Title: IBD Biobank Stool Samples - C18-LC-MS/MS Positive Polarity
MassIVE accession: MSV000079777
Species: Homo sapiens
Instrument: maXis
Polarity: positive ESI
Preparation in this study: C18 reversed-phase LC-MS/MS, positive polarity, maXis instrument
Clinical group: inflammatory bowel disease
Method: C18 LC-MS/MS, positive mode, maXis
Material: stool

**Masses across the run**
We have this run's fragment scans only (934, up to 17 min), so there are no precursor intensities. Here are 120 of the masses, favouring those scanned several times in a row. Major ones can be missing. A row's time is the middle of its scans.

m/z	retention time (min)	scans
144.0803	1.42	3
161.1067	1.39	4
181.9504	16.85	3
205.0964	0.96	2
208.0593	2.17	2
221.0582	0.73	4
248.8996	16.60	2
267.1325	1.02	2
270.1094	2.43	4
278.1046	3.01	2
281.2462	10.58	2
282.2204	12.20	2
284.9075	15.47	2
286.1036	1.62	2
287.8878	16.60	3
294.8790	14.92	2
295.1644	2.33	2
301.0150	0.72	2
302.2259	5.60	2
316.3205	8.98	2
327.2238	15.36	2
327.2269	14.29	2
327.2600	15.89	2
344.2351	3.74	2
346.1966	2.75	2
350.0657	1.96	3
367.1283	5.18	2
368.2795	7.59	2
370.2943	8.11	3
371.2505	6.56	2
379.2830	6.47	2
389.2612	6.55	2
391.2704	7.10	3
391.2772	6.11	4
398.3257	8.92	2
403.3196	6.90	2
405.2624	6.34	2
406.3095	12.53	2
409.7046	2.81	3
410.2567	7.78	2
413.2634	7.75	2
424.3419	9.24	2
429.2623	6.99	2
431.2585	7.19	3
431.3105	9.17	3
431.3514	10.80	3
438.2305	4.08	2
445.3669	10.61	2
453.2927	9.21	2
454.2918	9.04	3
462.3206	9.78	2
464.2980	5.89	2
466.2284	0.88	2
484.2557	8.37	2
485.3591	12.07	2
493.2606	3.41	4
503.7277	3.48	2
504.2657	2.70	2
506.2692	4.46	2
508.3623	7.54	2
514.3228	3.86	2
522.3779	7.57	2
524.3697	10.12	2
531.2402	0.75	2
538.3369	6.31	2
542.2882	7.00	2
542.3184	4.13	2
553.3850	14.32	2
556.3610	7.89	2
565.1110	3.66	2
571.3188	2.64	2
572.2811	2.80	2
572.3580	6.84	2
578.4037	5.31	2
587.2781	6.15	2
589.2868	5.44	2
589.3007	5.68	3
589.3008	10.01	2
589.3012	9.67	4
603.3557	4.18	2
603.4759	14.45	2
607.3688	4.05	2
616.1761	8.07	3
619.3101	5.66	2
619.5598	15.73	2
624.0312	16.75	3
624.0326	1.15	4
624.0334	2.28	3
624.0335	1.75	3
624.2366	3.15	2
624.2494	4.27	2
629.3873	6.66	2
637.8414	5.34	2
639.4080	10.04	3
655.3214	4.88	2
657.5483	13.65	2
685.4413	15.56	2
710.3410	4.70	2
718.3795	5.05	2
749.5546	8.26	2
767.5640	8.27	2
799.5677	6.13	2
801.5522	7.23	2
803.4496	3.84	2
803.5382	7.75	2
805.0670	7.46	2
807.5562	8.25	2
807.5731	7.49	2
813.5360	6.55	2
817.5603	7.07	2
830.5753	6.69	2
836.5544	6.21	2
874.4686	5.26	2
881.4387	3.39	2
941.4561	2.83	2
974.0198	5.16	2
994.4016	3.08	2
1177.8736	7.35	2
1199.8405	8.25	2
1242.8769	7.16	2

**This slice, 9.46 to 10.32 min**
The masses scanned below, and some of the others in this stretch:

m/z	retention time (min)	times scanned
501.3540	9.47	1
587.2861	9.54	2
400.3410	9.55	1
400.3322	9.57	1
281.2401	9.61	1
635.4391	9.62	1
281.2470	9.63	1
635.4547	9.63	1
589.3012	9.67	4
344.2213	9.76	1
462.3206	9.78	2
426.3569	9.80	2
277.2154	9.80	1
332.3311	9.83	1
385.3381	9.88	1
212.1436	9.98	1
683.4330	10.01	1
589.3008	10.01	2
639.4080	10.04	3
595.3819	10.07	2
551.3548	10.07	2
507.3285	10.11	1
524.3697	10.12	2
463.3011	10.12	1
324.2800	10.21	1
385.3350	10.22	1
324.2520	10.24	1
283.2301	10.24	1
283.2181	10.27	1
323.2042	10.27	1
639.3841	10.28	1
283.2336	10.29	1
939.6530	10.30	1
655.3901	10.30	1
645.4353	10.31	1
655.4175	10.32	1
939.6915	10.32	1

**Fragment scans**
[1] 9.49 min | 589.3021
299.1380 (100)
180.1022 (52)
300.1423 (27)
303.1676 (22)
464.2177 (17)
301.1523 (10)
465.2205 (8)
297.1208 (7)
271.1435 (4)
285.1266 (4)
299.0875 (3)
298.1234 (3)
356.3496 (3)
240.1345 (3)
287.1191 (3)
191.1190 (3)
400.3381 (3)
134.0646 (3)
Tentatively C=CC1=C(C)C(Cc2[nH]c(Cc3[nH]c(C=C4NC(=O)C(C)=C4CC)c(C)c3CCC(=O)O)c(CCC(=O)O)c2C)NC1=O or a related isomer (C33H40N4O6, [M+H]+). Class: Tetrapyrroles and derivatives.

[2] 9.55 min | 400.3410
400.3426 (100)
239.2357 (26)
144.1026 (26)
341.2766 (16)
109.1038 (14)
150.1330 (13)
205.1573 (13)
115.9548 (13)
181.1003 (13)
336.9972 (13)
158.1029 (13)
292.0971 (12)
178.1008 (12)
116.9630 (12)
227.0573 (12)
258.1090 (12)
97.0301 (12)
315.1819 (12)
Assigned ions: 239.2357 C16H31O+, 205.1573 C14H21O+. Ion formula probably C23H46NO4+. Much of the strong signal is not assigned to this ion.

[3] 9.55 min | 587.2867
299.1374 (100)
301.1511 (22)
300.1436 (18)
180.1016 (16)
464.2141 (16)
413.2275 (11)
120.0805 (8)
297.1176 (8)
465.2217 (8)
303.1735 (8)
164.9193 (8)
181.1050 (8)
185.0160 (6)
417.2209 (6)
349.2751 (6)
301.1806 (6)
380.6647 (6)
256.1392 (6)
Ion C33H39N4O6+, likely [M+H]+ of C33H38N4O6; structure open. Class: Tetrapyrroles and derivatives. This scan alone may not settle the call.

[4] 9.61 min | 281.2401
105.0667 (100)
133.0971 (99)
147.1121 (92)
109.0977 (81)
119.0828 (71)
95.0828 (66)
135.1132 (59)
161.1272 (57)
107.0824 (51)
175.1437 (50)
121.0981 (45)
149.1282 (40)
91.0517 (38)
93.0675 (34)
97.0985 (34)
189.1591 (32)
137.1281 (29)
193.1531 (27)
No confident match or formula.

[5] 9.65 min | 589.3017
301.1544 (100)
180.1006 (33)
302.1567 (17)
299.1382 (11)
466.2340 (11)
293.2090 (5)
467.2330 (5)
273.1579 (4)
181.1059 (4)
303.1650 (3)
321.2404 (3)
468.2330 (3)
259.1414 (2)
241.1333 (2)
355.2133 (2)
Ion C33H41N4O6+, likely [M+H]+ of C33H40N4O6; structure open. Class: Tetrapyrroles and derivatives.

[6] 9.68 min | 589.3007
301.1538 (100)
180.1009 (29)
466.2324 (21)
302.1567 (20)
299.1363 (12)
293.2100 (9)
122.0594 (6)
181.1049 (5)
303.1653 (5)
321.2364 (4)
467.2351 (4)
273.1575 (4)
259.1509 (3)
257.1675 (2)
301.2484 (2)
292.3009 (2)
Peaks explained: 466.2324 C26H32N3O5+, 301.1538 C17H21N2O3+, 299.1363 C17H19N2O3+, 293.2100 C18H29O3+, 180.1009 C10H14NO2+, 122.0594 C7H8NO+. Ion C33H41N4O6+, likely [M+H]+ of C33H40N4O6; structure open. Class: Tetrapyrroles and derivatives.

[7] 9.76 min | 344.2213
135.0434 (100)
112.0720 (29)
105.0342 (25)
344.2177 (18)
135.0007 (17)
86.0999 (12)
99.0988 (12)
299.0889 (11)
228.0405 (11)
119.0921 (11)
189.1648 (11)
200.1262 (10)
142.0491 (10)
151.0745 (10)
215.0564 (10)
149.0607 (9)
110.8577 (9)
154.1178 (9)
Assigned product ions: 200.1262 C10H18NO3+, 151.0745 C9H11O2+, 142.0491 C6H8NO3+, 135.0434 C8H7O2+. Ion C21H30NO3+, likely [M+H]+ of C21H29NO3; structure open.

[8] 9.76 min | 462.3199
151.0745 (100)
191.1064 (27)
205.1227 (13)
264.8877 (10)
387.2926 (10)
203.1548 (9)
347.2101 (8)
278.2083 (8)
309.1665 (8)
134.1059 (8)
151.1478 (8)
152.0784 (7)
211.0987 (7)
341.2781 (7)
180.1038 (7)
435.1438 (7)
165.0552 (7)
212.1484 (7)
Ion formula probably C27H44NO5+.

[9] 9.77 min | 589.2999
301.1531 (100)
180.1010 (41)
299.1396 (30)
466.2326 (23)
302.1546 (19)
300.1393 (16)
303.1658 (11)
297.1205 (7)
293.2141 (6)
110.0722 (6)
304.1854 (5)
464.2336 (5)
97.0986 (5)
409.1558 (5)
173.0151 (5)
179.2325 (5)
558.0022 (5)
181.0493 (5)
Ion C33H41N4O6+, likely [M+H]+ of C33H40N4O6; structure open. Class: Tetrapyrroles and derivatives.

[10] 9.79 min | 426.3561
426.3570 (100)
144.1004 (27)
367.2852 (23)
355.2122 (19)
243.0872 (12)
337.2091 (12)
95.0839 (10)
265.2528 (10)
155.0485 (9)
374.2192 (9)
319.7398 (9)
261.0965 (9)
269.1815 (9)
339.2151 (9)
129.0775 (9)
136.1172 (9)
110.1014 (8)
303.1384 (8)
Ion formula probably C25H48NO4+.

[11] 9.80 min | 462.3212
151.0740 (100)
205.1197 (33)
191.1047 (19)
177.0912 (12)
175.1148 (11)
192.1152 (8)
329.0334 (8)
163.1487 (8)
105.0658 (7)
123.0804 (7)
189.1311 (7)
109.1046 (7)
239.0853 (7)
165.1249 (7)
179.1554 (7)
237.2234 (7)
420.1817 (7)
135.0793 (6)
Composition C27H44NO5+; not identified further.

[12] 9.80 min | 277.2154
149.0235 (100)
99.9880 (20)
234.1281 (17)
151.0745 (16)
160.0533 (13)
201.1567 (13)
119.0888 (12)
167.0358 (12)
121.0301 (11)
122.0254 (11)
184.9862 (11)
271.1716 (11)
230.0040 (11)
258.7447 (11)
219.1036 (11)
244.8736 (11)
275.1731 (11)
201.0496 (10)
No confident match or formula.

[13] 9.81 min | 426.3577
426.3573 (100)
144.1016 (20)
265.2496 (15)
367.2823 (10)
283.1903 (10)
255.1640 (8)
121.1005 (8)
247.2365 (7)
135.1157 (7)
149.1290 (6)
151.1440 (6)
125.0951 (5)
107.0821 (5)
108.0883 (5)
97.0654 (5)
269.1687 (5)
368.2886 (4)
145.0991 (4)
Mass differences fit C3H9N to 367.2823. Composition C25H48NO4+; not identified further.

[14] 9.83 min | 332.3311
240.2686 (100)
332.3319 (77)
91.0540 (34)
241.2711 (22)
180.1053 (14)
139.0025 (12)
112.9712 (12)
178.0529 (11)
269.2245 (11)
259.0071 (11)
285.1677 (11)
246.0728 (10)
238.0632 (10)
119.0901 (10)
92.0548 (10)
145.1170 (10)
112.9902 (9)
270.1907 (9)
Tentatively Benzyl-dimethyl-tetradecylammonium, CCCCCCCCCCCCCC[N+](C)(C)Cc1ccccc1 or a related isomer (C23H42N, [M]+). Class: Benzene and substituted derivatives.

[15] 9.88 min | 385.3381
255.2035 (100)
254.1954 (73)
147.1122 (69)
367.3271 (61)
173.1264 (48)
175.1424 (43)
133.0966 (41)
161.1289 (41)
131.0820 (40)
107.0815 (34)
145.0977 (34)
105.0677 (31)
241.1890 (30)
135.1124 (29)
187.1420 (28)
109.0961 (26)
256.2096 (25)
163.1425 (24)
Mass differences fit H2O to 367.3271. Fragments with one fitting formula: 163.1425 C7H19N2O2+, 133.0966 C5H13N2O2+.

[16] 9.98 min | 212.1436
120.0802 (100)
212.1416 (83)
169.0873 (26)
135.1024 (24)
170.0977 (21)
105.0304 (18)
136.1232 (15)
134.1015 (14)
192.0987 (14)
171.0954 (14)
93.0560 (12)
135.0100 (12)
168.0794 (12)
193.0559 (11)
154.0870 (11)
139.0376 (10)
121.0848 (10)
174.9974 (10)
Peaks explained: 168.0794 C12H10N+, 120.0802 C8H10N+. Ion C15H18N+, likely [M+H]+ of C15H17N; structure open.

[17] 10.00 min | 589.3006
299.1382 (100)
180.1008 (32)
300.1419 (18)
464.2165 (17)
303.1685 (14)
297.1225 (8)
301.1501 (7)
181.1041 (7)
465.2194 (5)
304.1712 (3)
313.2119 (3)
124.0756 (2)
Tentatively C=CC1=C(C)C(Cc2[nH]c(Cc3[nH]c(C=C4NC(=O)C(C)=C4CC)c(C)c3CCC(=O)O)c(CCC(=O)O)c2C)NC1=O or a related isomer (C33H40N4O6, [M+H]+). Class: Tetrapyrroles and derivatives.

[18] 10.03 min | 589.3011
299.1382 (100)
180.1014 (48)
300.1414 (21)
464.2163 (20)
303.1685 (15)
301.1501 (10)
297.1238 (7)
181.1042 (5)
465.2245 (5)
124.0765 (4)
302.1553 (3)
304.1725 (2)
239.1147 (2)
Fragment formulas: 299.1382 C17H19N2O3+, 180.1014 C10H14NO2+. Tentatively C=CC1=C(C)C(Cc2[nH]c(Cc3[nH]c(C=C4NC(=O)C(C)=C4CC)c(C)c3CCC(=O)O)c(CCC(=O)O)c2C)NC1=O or a related isomer (C33H40N4O6, [M+H]+). Class: Tetrapyrroles and derivatives.

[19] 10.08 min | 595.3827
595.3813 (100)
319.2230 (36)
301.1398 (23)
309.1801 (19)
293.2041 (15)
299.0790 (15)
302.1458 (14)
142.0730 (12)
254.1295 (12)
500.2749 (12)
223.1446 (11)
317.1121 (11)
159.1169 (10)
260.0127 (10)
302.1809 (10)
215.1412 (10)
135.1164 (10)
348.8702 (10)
Fragments with one fitting formula: 159.1169 C12H15+, 135.1164 C10H15+.

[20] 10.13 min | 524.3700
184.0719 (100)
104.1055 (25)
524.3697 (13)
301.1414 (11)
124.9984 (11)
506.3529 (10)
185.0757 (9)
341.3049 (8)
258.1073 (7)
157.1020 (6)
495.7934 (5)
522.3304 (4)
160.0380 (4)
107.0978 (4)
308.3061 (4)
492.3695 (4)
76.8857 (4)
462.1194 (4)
Fragment formulas: 341.3049 C21H41O3+, 301.1414 C11H26O7P+, 258.1073 C8H21NO6P+, 184.0719 C5H15NO4P+, 124.9984 C2H6O4P+, 104.1055 C5H14NO+. Lipid: LPC 18:0 (C26H54NO7P, [M+H]+). The spectrum gives chain length, not branching or attachment site.

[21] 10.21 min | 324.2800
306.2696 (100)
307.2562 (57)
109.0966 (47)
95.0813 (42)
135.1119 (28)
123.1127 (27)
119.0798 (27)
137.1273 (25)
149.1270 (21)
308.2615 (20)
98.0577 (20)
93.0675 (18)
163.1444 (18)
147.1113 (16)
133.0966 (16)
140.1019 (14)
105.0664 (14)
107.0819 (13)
Mass differences fit H2O to 306.2696.

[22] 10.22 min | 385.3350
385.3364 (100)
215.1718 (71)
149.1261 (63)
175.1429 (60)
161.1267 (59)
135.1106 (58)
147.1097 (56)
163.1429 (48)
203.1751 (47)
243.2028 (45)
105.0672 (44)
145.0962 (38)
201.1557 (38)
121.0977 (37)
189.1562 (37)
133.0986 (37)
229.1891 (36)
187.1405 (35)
Fragments with one fitting formula: 163.1429 C7H19N2O2+, 145.0962 C6H13N2O2+.

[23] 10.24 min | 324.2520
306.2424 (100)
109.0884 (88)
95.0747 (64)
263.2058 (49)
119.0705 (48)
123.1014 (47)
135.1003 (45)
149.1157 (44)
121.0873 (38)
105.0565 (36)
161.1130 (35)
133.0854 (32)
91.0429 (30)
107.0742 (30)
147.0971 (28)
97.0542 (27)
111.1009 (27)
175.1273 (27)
Ion formula probably C19H34NO3+. Much of the strong signal is not assigned to this ion.

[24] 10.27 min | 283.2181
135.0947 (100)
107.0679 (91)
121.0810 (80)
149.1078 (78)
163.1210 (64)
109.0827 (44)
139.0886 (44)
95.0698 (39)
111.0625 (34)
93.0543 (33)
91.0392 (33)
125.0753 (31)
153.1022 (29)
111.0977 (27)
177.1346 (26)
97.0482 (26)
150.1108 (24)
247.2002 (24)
Not annotated.

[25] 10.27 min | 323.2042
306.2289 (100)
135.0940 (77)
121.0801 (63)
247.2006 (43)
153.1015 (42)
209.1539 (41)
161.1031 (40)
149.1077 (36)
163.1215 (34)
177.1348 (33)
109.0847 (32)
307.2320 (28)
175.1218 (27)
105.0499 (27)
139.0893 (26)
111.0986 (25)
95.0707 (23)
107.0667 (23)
No confident match or formula.

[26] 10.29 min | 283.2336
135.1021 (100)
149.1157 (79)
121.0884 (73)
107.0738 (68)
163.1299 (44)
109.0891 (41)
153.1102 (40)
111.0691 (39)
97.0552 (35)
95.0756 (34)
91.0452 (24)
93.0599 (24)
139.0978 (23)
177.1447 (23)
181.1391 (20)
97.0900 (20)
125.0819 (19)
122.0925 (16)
No confident match or formula.

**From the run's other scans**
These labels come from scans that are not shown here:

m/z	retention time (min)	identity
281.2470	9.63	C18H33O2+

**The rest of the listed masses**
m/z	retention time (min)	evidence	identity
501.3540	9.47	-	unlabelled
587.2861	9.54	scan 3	probably C33H38N4O6 [M+H]+
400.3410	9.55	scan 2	tentatively C23H46NO4+ (the spectrum may be mixed)
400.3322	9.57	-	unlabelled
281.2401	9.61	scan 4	unlabelled
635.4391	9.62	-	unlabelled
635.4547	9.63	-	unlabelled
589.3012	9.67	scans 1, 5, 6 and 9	tentatively C=CC1=C(C)C(Cc2[nH]c(Cc3[nH]c(C=C4NC(=O)C(C)=C4CC)c(C)c3CCC(=O)O)c(CCC(=O)O)c2C)NC1=O or an isomer, C33H40N4O6 [M+H]+
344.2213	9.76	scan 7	probably C21H29NO3 [M+H]+
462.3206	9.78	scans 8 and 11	tentatively C27H44NO5+
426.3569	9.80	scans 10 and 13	tentatively C25H48NO4+
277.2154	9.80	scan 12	unlabelled
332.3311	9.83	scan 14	tentatively Benzyl-dimethyl-tetradecylammonium or an isomer, C23H42N [M]+, usually a lab contaminant
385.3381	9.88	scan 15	unlabelled
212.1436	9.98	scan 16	probably C15H17N [M+H]+
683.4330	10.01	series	probably an ethoxylated polymer, in a series with steps of C2H4O
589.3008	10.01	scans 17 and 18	tentatively C=CC1=C(C)C(Cc2[nH]c(Cc3[nH]c(C=C4NC(=O)C(C)=C4CC)c(C)c3CCC(=O)O)c(CCC(=O)O)c2C)NC1=O or an isomer, C33H40N4O6 [M+H]+
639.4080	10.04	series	probably an ethoxylated polymer, in a series with steps of C2H4O
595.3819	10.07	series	probably an ethoxylated polymer, in a series with steps of C2H4O
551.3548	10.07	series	probably an ethoxylated polymer, in a series with steps of C2H4O
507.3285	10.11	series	probably an ethoxylated polymer, in a series with steps of C2H4O
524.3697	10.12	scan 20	LPC 18:0, C26H54NO7P [M+H]+
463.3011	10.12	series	probably an ethoxylated polymer, in a series with steps of C2H4O
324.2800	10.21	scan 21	unlabelled
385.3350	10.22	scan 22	unlabelled
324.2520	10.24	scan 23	tentatively C19H34NO3+ (the spectrum may be mixed)
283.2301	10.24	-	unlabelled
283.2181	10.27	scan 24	unlabelled
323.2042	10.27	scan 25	unlabelled
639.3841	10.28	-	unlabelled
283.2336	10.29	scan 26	unlabelled
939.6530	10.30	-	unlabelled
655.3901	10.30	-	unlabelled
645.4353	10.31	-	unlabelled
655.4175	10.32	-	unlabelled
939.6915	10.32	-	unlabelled